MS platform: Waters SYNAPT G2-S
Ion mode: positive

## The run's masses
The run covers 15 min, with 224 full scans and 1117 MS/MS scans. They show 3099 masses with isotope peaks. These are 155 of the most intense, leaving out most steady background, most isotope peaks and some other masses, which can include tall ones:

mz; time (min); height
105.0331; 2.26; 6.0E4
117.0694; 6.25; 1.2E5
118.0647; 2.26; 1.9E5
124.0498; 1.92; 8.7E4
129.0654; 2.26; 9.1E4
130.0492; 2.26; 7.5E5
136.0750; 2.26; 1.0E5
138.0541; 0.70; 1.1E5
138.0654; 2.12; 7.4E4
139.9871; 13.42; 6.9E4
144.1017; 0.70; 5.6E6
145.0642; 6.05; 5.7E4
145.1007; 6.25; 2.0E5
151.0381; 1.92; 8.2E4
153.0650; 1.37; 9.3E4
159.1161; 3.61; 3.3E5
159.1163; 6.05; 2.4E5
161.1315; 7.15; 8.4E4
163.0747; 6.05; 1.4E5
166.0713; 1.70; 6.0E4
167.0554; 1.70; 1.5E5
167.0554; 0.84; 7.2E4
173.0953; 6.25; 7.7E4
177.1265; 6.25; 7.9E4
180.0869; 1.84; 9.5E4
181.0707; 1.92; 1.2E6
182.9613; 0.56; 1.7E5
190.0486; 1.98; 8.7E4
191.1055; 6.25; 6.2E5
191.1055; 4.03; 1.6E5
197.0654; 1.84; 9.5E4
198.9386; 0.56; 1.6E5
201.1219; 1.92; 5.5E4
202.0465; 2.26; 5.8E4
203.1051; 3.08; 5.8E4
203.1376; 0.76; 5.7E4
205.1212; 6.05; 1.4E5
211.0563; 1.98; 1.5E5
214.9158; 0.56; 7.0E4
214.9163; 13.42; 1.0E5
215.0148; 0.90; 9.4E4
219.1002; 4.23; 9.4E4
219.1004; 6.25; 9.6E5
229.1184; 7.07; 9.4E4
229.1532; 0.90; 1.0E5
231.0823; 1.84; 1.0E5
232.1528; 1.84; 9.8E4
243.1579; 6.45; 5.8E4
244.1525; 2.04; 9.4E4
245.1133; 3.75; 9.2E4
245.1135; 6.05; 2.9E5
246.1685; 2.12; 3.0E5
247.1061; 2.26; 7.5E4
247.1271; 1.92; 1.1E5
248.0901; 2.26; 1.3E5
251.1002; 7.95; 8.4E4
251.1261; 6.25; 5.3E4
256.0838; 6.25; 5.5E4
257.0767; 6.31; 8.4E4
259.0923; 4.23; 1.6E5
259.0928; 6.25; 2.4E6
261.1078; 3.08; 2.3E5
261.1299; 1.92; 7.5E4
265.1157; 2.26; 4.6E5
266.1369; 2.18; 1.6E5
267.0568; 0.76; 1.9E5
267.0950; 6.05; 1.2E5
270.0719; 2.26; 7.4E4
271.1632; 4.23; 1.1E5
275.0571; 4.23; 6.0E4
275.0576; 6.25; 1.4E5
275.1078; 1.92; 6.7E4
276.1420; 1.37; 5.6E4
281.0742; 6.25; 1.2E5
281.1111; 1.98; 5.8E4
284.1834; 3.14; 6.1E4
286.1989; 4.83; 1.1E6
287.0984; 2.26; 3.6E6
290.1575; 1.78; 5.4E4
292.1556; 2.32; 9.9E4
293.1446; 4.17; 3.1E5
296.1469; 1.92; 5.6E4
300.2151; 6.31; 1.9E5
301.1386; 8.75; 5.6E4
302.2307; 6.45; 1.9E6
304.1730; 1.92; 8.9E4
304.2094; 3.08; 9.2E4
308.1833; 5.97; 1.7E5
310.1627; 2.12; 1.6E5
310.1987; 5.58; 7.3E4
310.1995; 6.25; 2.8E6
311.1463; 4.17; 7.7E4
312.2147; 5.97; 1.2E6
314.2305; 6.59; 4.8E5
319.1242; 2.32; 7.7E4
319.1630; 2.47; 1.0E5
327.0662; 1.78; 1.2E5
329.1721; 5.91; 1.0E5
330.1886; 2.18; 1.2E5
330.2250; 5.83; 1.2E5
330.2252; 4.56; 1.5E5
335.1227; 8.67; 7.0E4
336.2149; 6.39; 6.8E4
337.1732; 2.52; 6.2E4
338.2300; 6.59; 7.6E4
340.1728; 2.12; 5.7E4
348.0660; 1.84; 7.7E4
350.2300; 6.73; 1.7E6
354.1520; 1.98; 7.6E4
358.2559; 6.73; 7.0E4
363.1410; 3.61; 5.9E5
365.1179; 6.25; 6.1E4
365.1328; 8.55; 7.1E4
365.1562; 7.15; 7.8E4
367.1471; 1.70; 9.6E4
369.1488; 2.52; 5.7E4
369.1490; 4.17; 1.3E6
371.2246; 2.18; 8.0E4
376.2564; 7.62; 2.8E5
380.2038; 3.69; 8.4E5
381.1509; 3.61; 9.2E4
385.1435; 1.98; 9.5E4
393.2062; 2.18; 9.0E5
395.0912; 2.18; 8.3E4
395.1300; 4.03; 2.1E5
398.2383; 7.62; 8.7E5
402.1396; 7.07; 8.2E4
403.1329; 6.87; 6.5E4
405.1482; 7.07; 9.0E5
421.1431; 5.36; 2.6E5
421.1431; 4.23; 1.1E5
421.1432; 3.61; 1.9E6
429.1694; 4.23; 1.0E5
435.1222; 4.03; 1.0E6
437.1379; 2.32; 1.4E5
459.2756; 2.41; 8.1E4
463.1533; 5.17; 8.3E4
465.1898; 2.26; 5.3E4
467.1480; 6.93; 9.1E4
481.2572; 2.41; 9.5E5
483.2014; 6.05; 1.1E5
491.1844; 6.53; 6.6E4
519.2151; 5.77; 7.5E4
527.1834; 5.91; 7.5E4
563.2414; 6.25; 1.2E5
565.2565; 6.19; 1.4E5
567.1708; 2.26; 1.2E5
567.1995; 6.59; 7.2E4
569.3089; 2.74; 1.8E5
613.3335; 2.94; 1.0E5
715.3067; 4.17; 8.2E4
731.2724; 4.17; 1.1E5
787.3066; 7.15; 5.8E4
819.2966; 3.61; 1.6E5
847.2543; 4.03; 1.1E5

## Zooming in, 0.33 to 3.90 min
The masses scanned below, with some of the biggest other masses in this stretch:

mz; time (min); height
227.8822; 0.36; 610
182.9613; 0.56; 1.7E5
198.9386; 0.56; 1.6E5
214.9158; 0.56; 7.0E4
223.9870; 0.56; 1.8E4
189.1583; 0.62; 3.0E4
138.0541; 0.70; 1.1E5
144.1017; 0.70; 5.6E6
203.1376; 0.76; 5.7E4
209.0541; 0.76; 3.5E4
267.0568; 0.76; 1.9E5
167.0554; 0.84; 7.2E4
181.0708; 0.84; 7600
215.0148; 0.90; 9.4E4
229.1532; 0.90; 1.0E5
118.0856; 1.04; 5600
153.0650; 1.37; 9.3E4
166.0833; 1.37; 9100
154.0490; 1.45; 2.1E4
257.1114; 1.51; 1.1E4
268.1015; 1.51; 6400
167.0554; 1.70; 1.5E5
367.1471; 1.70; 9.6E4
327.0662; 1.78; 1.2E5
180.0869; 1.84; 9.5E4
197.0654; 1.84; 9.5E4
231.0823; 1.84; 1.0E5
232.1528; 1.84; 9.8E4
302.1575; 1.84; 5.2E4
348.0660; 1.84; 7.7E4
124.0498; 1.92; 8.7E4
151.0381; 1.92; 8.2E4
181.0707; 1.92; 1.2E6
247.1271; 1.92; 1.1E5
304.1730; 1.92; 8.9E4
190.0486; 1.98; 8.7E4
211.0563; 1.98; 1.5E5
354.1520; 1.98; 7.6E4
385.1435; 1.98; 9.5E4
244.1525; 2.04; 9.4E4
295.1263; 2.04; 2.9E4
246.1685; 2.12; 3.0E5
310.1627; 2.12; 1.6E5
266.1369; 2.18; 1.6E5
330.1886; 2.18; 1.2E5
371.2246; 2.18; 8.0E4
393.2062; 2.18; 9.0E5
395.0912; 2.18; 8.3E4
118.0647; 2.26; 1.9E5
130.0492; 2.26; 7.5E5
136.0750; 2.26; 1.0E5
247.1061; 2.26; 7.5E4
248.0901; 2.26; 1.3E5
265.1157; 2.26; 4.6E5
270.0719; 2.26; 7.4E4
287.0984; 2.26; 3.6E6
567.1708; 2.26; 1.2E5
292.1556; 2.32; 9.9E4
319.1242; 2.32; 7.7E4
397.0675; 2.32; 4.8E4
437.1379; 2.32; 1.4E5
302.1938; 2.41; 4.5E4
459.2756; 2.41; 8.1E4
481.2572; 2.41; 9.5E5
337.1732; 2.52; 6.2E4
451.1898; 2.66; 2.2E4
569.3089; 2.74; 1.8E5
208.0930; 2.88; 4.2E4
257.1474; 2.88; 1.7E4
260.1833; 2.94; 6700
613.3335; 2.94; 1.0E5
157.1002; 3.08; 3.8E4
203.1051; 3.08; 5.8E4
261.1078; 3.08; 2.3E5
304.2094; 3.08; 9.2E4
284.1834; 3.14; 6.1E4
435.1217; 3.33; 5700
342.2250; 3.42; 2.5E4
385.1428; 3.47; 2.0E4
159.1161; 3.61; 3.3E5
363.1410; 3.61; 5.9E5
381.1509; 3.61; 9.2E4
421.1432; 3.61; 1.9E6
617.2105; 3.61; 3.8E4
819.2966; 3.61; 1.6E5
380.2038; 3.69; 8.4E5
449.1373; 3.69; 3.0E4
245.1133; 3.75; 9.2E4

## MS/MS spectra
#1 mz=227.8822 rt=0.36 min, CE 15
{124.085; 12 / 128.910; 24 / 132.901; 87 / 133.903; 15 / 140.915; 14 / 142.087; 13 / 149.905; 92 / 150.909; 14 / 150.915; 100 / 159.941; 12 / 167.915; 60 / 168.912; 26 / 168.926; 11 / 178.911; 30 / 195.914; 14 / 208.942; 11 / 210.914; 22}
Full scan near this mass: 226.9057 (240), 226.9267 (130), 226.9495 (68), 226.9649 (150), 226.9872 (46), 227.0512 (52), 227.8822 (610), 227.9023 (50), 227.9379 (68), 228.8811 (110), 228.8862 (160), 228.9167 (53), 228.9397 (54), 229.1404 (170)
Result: Reads as inorganic or metal-containing ion. This scan alone may not settle the call.

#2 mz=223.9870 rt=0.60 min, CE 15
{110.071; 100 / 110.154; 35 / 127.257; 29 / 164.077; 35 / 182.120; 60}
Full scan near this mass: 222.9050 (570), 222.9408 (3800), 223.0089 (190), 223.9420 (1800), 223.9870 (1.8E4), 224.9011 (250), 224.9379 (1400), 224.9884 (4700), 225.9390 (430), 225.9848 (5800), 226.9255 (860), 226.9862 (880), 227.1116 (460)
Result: Reads as inorganic or metal-containing ion. This scan alone may not settle the call.

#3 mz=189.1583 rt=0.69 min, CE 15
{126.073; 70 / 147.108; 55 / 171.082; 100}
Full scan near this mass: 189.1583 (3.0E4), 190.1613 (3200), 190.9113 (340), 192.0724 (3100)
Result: Ion formula probably C9H21N2O2+. This scan alone may not settle the call. Some main peaks are unassigned, so the spectrum may be mixed.

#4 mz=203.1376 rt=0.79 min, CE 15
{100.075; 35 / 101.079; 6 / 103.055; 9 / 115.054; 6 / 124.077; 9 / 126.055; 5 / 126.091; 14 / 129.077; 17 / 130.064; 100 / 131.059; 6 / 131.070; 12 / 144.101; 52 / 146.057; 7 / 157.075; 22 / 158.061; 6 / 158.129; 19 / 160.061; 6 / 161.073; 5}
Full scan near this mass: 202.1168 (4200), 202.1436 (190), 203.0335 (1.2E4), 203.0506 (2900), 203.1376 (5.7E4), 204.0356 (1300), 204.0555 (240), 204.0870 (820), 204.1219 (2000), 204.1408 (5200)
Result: Ion formula probably C9H19N2O3+. This scan alone may not settle the call. Some main peaks are unassigned, so the spectrum may be mixed.

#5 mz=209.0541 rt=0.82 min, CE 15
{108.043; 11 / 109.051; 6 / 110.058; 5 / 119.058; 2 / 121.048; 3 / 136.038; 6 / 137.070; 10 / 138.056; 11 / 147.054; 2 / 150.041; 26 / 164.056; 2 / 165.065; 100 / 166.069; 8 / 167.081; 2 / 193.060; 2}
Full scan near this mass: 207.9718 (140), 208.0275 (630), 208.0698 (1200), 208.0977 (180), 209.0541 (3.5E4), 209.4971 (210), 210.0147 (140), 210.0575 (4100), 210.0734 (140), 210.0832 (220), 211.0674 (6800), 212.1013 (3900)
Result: Ion C9H9N2O4+, likely [M+H]+ of C9H8N2O4; structure open.
Annotated peaks:
  165.065: C8H9N2O2+ (loss of CO2)
  138.056: C7H8NO2+ (loss of C2HNO2)
  137.070: C7H9N2O+ (loss of C2O3)
  108.043: C6H6NO+

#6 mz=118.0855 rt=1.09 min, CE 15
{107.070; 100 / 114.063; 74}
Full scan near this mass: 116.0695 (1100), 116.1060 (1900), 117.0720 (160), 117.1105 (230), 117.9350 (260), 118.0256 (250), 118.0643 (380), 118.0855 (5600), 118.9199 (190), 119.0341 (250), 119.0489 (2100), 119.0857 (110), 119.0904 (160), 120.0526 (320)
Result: Ion formula probably C5H12NO2+. Some main peaks are unassigned, so the spectrum may be mixed.

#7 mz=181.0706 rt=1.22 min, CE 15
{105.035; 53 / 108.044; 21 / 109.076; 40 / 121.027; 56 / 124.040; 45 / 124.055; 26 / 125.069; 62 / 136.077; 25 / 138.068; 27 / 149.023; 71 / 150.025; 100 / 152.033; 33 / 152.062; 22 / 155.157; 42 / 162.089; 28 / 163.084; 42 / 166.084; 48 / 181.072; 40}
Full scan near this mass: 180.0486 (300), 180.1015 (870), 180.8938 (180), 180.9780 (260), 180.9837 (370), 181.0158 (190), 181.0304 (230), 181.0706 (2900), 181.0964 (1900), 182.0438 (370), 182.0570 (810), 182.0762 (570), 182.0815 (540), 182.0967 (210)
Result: Ion formula probably C7H9N4O2+. This scan alone may not settle the call. Some main peaks are unassigned, so the spectrum may be mixed. The spectrum may be mixed.

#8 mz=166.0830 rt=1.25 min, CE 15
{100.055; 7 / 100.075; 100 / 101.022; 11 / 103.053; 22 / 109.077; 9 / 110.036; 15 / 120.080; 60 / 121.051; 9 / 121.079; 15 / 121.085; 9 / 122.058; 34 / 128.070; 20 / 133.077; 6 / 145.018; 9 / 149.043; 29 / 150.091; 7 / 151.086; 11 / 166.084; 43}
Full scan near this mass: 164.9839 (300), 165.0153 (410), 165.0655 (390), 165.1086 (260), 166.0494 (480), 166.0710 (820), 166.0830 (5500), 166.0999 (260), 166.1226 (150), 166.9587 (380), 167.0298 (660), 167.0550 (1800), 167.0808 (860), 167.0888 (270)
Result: Composition C7H13NNaO2+; not identified further. This ion alone may not settle the call.
Annotated peaks:
  166.084: C7H13NNaO2+ precursor
  128.070: C6H10NO2+ (loss of CH3Na)
  122.058: C5H9NNaO+ (loss of C2H4O)
  120.080: C6H11NNa+ (loss of CH2O2)
  100.075: C5H10NO+ (loss of C2H3NaO)

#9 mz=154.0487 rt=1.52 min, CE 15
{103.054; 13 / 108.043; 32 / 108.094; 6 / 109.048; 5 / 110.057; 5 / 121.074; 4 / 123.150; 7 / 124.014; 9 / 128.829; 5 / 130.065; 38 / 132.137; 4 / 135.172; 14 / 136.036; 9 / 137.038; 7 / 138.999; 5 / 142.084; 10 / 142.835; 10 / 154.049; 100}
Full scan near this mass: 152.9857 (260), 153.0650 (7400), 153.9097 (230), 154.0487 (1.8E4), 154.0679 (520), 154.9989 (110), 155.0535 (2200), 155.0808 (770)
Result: Composition C7H8NO3+; not identified further. This scan alone may not settle the call.

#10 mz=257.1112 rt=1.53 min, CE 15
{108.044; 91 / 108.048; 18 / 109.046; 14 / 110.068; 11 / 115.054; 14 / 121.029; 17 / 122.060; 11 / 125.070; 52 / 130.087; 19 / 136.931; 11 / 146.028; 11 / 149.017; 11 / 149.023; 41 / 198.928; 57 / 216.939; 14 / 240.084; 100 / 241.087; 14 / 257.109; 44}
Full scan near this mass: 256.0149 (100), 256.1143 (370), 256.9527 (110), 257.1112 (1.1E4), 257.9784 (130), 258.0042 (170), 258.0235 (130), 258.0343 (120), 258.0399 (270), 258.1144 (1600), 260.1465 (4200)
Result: Ion formula probably C11H17N2O5+. This scan alone may not settle the call.

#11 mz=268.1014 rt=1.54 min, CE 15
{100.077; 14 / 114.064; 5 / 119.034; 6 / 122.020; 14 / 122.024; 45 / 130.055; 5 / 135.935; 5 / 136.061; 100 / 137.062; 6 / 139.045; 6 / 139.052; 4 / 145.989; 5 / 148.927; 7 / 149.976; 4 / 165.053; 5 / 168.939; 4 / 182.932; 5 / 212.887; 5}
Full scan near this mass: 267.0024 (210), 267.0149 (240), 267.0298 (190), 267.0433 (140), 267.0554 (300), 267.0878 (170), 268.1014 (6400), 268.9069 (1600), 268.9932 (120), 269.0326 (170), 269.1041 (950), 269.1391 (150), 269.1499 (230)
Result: Ion C10H14N5O4+, likely [M+H]+ of C10H13N5O4; structure open. This scan alone may not settle the call.
Annotated peaks:
  122.024: C6H4NO2+
  100.077: C5H10NO+

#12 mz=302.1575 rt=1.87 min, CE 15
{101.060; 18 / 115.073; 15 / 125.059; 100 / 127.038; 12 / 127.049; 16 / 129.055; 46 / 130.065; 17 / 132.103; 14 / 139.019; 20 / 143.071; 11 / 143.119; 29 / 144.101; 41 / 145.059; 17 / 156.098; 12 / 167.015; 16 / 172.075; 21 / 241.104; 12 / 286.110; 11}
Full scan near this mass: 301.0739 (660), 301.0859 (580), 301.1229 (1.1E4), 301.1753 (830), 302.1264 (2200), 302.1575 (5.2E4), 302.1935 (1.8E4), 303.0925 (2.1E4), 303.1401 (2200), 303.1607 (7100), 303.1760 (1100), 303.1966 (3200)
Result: Ion formula probably C14H24NO6+. This scan alone may not settle the call.
Annotated peaks:
  172.075: C11H10NO+
  144.101: C7H14NO2+
  143.071: C7H11O3+
  132.103: C6H14NO2+
  130.065: C9H8N+
  129.055: C6H9O3+
  127.038: C6H7O3+
  125.059: C7H9O2+
  101.060: C5H9O2+

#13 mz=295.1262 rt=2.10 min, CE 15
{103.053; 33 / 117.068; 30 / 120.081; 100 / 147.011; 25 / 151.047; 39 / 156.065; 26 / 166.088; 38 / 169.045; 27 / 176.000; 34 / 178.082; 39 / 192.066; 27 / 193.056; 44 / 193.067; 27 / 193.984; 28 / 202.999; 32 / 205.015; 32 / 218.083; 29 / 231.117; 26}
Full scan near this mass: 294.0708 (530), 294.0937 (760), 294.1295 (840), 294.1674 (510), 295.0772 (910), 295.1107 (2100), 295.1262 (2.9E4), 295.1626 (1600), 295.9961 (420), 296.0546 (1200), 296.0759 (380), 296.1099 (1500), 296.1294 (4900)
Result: Composition C14H19N2O5+; not identified further. This scan alone may not settle the call. Some main peaks are unassigned, so the spectrum may be mixed.

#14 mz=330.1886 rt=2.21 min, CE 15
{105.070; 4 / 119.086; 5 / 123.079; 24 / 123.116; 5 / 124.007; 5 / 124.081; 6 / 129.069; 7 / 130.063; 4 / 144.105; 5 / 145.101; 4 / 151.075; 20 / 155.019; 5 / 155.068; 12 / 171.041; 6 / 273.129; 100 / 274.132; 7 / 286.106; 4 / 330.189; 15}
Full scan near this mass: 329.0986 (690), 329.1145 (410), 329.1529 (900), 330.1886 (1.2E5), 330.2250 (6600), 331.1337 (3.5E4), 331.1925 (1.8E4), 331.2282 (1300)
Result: Composition C16H28NO6+; not identified further. This scan alone may not settle the call. Some main peaks are unassigned, so the spectrum may be mixed.

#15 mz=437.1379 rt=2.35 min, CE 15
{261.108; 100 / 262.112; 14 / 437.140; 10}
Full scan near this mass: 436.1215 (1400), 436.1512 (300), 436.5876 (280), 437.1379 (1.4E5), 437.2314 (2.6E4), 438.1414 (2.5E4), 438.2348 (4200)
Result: Composition C19H26NaO10+; not identified further.
Annotated peaks:
  437.140: C19H26NaO10+ precursor
  261.108: C13H18NaO4+

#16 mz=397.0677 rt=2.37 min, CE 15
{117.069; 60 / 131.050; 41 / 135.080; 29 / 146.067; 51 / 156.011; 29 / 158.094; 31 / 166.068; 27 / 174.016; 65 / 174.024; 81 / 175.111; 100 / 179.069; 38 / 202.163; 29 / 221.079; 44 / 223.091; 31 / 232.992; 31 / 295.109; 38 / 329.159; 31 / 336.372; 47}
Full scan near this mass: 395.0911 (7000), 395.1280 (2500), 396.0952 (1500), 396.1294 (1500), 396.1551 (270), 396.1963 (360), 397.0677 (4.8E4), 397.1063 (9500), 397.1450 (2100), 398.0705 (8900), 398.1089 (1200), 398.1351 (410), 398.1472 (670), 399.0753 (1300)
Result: Formula candidates: C14H18N2NaO8S+ 0.13. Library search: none.

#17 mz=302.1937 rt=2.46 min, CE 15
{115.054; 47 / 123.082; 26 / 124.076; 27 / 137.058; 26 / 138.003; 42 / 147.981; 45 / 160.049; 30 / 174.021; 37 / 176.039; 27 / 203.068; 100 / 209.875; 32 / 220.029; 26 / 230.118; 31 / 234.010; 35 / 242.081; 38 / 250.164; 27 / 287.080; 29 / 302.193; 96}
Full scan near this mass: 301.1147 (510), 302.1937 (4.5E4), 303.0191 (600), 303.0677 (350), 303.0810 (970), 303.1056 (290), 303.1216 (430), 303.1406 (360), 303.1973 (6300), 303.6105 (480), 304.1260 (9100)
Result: Formula: undetermined. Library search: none.

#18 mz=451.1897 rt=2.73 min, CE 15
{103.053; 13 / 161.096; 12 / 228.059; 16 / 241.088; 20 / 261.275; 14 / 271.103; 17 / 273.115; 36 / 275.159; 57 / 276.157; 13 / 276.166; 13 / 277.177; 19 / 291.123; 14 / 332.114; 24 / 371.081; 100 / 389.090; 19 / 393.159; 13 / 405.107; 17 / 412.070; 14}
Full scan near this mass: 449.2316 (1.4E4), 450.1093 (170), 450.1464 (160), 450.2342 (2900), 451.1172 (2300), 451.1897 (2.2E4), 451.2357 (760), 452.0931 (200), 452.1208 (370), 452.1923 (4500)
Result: Composition C21H32NaO9+; not identified further. This scan alone may not settle the call. Some main peaks are unassigned, so the spectrum may be mixed.

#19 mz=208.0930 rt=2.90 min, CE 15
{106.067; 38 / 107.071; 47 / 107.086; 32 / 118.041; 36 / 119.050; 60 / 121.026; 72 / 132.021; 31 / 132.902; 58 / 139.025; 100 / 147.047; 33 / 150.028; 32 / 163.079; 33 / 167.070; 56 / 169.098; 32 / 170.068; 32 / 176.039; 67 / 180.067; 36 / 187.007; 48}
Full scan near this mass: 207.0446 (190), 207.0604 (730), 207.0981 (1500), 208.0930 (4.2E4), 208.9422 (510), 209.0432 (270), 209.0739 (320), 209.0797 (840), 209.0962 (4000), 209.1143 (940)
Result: Low-mass fragments fit 107.086 C8H11+. Formula: undetermined. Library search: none.

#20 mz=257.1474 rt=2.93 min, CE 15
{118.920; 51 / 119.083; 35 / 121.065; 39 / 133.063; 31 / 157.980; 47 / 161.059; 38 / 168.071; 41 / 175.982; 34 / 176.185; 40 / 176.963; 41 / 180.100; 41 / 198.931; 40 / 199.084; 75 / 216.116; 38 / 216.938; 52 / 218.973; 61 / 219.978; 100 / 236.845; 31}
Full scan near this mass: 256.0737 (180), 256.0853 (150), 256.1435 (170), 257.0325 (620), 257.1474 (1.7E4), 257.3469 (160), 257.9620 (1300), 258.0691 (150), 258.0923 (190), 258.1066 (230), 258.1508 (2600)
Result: Ion formula probably C12H21N2O4+. This scan alone may not settle the call. Some main peaks are unassigned, so the spectrum may be mixed.

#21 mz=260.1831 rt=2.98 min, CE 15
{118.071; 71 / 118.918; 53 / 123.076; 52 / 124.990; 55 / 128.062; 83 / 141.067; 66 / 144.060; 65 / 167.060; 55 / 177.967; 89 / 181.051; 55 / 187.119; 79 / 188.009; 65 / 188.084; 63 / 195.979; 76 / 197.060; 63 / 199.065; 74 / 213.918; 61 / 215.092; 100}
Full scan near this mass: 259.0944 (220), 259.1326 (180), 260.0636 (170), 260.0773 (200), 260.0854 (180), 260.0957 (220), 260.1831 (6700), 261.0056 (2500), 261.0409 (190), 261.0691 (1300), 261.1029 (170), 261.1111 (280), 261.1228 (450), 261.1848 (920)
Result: Ion formula probably C13H26NO4+. This spectrum alone may not be enough to confirm it. Some main peaks are unassigned, so the spectrum may be mixed.

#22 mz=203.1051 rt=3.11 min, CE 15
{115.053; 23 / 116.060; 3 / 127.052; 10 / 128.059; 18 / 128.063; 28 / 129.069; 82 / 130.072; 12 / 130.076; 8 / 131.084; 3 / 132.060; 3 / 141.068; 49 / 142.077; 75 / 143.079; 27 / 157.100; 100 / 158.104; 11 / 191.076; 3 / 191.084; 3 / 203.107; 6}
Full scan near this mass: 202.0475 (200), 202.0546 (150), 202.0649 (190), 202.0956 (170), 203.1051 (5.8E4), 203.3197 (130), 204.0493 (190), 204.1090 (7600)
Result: Composition C13H15O2+; not identified further. This scan alone may not settle the call.
Annotated peaks:
  203.107: C13H15O2+ precursor
  157.100: C12H13+ (loss of CH2O2)
  129.069: C10H9+ (loss of C3H6O2)

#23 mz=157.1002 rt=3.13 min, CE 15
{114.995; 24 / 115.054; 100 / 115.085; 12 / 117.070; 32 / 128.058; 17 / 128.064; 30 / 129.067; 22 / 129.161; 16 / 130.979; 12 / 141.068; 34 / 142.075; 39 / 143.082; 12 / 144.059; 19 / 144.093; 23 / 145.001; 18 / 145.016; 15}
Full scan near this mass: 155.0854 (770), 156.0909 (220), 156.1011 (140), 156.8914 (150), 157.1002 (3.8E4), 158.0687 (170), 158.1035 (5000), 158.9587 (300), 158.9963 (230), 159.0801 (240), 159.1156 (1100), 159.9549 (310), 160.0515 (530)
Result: Comes out with scan 22, which has this ion among its fragments, so it may be a piece formed before the scan. Without that clue: Ion formula probably C12H13+. Some main peaks are unassigned, so the spectrum may be mixed.

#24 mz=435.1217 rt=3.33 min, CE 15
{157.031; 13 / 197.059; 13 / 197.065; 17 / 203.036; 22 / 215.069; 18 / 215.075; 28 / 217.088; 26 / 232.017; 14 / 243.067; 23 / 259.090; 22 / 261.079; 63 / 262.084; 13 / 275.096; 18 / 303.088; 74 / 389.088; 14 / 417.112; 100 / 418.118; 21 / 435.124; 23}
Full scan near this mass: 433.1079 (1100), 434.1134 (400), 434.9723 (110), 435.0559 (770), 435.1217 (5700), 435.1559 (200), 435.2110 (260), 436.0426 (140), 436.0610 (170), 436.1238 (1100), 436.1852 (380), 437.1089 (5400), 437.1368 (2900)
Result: Neutral losses: H2O to 417.112, C6H8O6 to 259.090. Formula candidates: C20H23N2O7S+ 0.32. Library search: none.

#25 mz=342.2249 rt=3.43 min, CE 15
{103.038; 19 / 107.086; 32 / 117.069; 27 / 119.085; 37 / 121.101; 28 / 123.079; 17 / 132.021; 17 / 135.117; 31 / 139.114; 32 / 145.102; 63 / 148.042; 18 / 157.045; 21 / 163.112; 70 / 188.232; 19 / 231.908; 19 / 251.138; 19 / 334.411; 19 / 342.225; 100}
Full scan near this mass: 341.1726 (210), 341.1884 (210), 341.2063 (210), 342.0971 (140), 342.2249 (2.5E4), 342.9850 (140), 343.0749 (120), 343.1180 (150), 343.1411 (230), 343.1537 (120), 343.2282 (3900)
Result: Ion formula probably C18H32NO5+. This scan alone may not settle the call.

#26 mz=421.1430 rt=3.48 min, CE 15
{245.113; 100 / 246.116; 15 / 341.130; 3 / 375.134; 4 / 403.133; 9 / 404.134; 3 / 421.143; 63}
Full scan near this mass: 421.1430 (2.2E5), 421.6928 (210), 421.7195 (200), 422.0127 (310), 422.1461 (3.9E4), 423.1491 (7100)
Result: Neutral losses: C6H8O6 to 245.113. Formula candidates: C20H25N2O6S+ 0.69. If right, neutral C20H24N2O6S, [M+H]+. If C20H25N2O6S+: fragment formulas: 403.133 C20H23N2O5S+, 245.113 C10H17N2O5+. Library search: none.

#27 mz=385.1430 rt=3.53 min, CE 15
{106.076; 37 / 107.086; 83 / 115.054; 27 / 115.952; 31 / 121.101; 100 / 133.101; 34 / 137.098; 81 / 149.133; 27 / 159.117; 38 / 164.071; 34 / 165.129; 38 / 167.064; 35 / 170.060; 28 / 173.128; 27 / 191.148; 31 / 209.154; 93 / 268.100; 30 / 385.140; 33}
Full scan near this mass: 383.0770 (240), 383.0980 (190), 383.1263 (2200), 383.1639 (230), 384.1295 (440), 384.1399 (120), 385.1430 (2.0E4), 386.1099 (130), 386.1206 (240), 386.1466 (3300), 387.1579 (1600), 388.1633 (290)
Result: Ion C16H26NaO9+, likely [M+Na]+ of C16H26O9; structure open. This scan alone may not settle the call.
Annotated peaks:
  209.154: C13H21O2+
  165.129: C11H17O+
  159.117: C12H15+
  149.133: C11H17+
  133.101: C10H13+
  121.101: C9H13+
  115.054: C9H7+
  107.086: C8H11+

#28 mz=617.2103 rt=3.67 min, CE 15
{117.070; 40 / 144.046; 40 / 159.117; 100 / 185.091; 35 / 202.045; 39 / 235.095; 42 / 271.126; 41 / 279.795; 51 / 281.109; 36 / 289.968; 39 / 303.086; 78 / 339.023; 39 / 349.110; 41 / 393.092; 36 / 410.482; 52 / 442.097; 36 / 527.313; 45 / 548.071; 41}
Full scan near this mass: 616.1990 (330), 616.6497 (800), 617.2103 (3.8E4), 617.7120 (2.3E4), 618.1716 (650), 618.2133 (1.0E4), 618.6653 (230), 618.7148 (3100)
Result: Reads as multiply charged ion. This ion alone may not settle the call.

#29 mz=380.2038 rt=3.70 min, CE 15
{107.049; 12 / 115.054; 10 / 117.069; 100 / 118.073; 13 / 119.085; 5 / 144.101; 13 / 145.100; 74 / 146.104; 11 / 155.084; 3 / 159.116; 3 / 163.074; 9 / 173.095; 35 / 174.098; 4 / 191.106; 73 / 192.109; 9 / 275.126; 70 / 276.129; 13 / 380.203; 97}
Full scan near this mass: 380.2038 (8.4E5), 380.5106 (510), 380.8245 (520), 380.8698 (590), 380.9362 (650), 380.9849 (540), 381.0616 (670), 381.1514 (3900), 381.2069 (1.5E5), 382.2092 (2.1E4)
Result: Ion C20H30NO6+, likely [M+H]+ of C20H29NO6; structure open.
Annotated peaks:
  380.203: C20H30NO6+ precursor
  275.126: C16H19O4+
  191.106: C12H15O2+
  173.095: C12H13O+
  163.074: C10H11O2+
  145.100: C11H13+
  144.101: C7H14NO2+
  119.085: C9H11+
  117.069: C9H9+
  115.054: C9H7+
  107.049: C7H7O+

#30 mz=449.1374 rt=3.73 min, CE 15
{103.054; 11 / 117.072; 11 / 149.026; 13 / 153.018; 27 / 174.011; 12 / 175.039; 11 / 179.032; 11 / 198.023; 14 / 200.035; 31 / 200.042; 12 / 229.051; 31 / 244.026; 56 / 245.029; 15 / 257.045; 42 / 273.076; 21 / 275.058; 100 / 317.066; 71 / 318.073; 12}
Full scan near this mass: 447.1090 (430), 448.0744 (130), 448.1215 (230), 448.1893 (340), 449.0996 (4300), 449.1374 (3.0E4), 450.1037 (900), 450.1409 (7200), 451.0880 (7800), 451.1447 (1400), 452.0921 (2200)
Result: Ion formula probably C20H26NaO10+. This scan alone may not settle the call. Some main peaks are unassigned, so the spectrum may be mixed.

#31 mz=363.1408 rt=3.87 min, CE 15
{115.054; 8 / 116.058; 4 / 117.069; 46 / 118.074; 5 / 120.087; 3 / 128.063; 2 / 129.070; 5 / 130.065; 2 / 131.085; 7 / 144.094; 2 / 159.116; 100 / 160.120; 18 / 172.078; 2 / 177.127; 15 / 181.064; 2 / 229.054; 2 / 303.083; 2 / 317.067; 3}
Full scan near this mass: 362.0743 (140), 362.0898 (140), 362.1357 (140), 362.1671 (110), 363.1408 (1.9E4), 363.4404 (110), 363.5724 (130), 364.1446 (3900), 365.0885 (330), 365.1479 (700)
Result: Composition C19H23O7+; not identified further. This scan alone may not settle the call.
Annotated peaks:
  177.127: C12H17O+
  159.116: C12H15+
  131.085: C10H11+
  129.070: C10H9+
  117.069: C9H9+
  115.054: C9H7+

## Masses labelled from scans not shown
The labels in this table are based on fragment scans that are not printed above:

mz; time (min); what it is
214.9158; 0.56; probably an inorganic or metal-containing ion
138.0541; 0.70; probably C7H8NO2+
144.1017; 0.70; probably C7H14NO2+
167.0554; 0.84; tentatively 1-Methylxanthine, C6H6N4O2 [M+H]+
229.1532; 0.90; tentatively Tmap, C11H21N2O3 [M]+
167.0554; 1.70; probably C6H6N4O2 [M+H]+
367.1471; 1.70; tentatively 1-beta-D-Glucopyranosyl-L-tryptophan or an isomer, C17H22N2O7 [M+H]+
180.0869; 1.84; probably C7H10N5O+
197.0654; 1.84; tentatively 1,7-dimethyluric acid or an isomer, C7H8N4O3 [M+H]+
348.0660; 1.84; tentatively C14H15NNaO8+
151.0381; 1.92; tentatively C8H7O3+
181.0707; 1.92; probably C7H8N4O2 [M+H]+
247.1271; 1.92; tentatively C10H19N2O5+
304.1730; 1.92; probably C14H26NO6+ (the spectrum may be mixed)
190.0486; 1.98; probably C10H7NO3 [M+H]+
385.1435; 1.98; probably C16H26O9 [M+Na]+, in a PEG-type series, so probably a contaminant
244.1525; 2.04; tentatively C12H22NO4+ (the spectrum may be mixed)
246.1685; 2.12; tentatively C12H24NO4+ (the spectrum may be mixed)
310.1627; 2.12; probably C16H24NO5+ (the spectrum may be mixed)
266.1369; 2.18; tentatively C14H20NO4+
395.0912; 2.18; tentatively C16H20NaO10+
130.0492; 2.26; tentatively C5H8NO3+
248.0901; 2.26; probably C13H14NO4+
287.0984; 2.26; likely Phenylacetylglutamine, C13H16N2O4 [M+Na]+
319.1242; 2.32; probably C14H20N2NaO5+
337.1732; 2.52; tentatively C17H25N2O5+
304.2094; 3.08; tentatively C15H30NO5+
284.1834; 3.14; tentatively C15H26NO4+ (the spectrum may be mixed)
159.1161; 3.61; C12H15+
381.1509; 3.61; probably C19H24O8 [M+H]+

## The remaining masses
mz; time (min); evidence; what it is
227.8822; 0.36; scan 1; probably an inorganic or metal-containing ion
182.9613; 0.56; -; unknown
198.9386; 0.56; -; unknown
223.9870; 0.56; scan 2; probably an inorganic or metal-containing ion
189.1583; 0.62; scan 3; tentatively C9H21N2O2+ (the spectrum may be mixed)
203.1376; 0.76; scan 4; tentatively C9H19N2O3+ (the spectrum may be mixed)
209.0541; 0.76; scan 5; probably C9H8N2O4 [M+H]+
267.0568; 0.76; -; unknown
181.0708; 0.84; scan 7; tentatively C7H9N4O2+ (the spectrum may be mixed)
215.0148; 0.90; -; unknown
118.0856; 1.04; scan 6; tentatively C5H12NO2+ (the spectrum may be mixed)
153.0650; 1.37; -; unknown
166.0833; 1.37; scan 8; probably C7H13NNaO2+
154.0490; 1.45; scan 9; probably C7H8NO3+
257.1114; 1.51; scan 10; tentatively C11H17N2O5+
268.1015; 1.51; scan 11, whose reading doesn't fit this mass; unknown
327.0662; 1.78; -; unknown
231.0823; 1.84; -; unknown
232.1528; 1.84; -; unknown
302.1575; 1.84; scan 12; tentatively C14H24NO6+
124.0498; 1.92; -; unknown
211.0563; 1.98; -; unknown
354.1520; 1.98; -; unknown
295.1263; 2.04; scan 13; probably C14H19N2O5+ (the spectrum may be mixed)
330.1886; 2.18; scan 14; probably C16H28NO6+ (the spectrum may be mixed)
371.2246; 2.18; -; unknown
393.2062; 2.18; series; likely an ethoxylated polymer, one of a series with steps of C2H4O
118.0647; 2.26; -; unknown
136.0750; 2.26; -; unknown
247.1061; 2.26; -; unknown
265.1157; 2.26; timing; probably [M+H]+ of the molecule that gives 287.0984 (likely Phenylacetylglutamine)
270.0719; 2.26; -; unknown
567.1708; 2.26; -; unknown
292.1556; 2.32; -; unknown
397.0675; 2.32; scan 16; unknown
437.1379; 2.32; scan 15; C19H26NaO10+
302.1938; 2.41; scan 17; unknown
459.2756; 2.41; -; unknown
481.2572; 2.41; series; likely an ethoxylated polymer, one of a series with steps of C2H4O
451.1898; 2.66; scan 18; probably C21H32NaO9+ (the spectrum may be mixed)
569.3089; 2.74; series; likely an ethoxylated polymer, one of a series with steps of C2H4O
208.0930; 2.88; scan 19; unknown
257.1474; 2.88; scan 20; tentatively C12H21N2O4+ (the spectrum may be mixed)
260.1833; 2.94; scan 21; tentatively C13H26NO4+ (the spectrum may be mixed)
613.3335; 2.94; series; likely an ethoxylated polymer, one of a series with steps of C2H4O
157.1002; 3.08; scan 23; tentatively C12H13+ (the spectrum may be mixed)
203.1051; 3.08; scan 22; probably C13H15O2+
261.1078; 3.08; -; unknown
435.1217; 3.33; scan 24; unknown
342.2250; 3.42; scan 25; tentatively C18H32NO5+
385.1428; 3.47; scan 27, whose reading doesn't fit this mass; unknown
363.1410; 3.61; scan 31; probably C19H23O7+
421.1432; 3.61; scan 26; unknown
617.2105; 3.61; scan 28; probably a multiply charged ion
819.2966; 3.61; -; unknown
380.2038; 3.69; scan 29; probably C20H29NO6 [M+H]+
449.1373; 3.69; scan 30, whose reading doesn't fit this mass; unknown
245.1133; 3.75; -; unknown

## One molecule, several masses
- At 2.26 min, 2 masses probably come from one molecule, likely Phenylacetylglutamine (C13H16N2O4): 287.0984 [M+Na]+ and 265.1157 [M+H]+.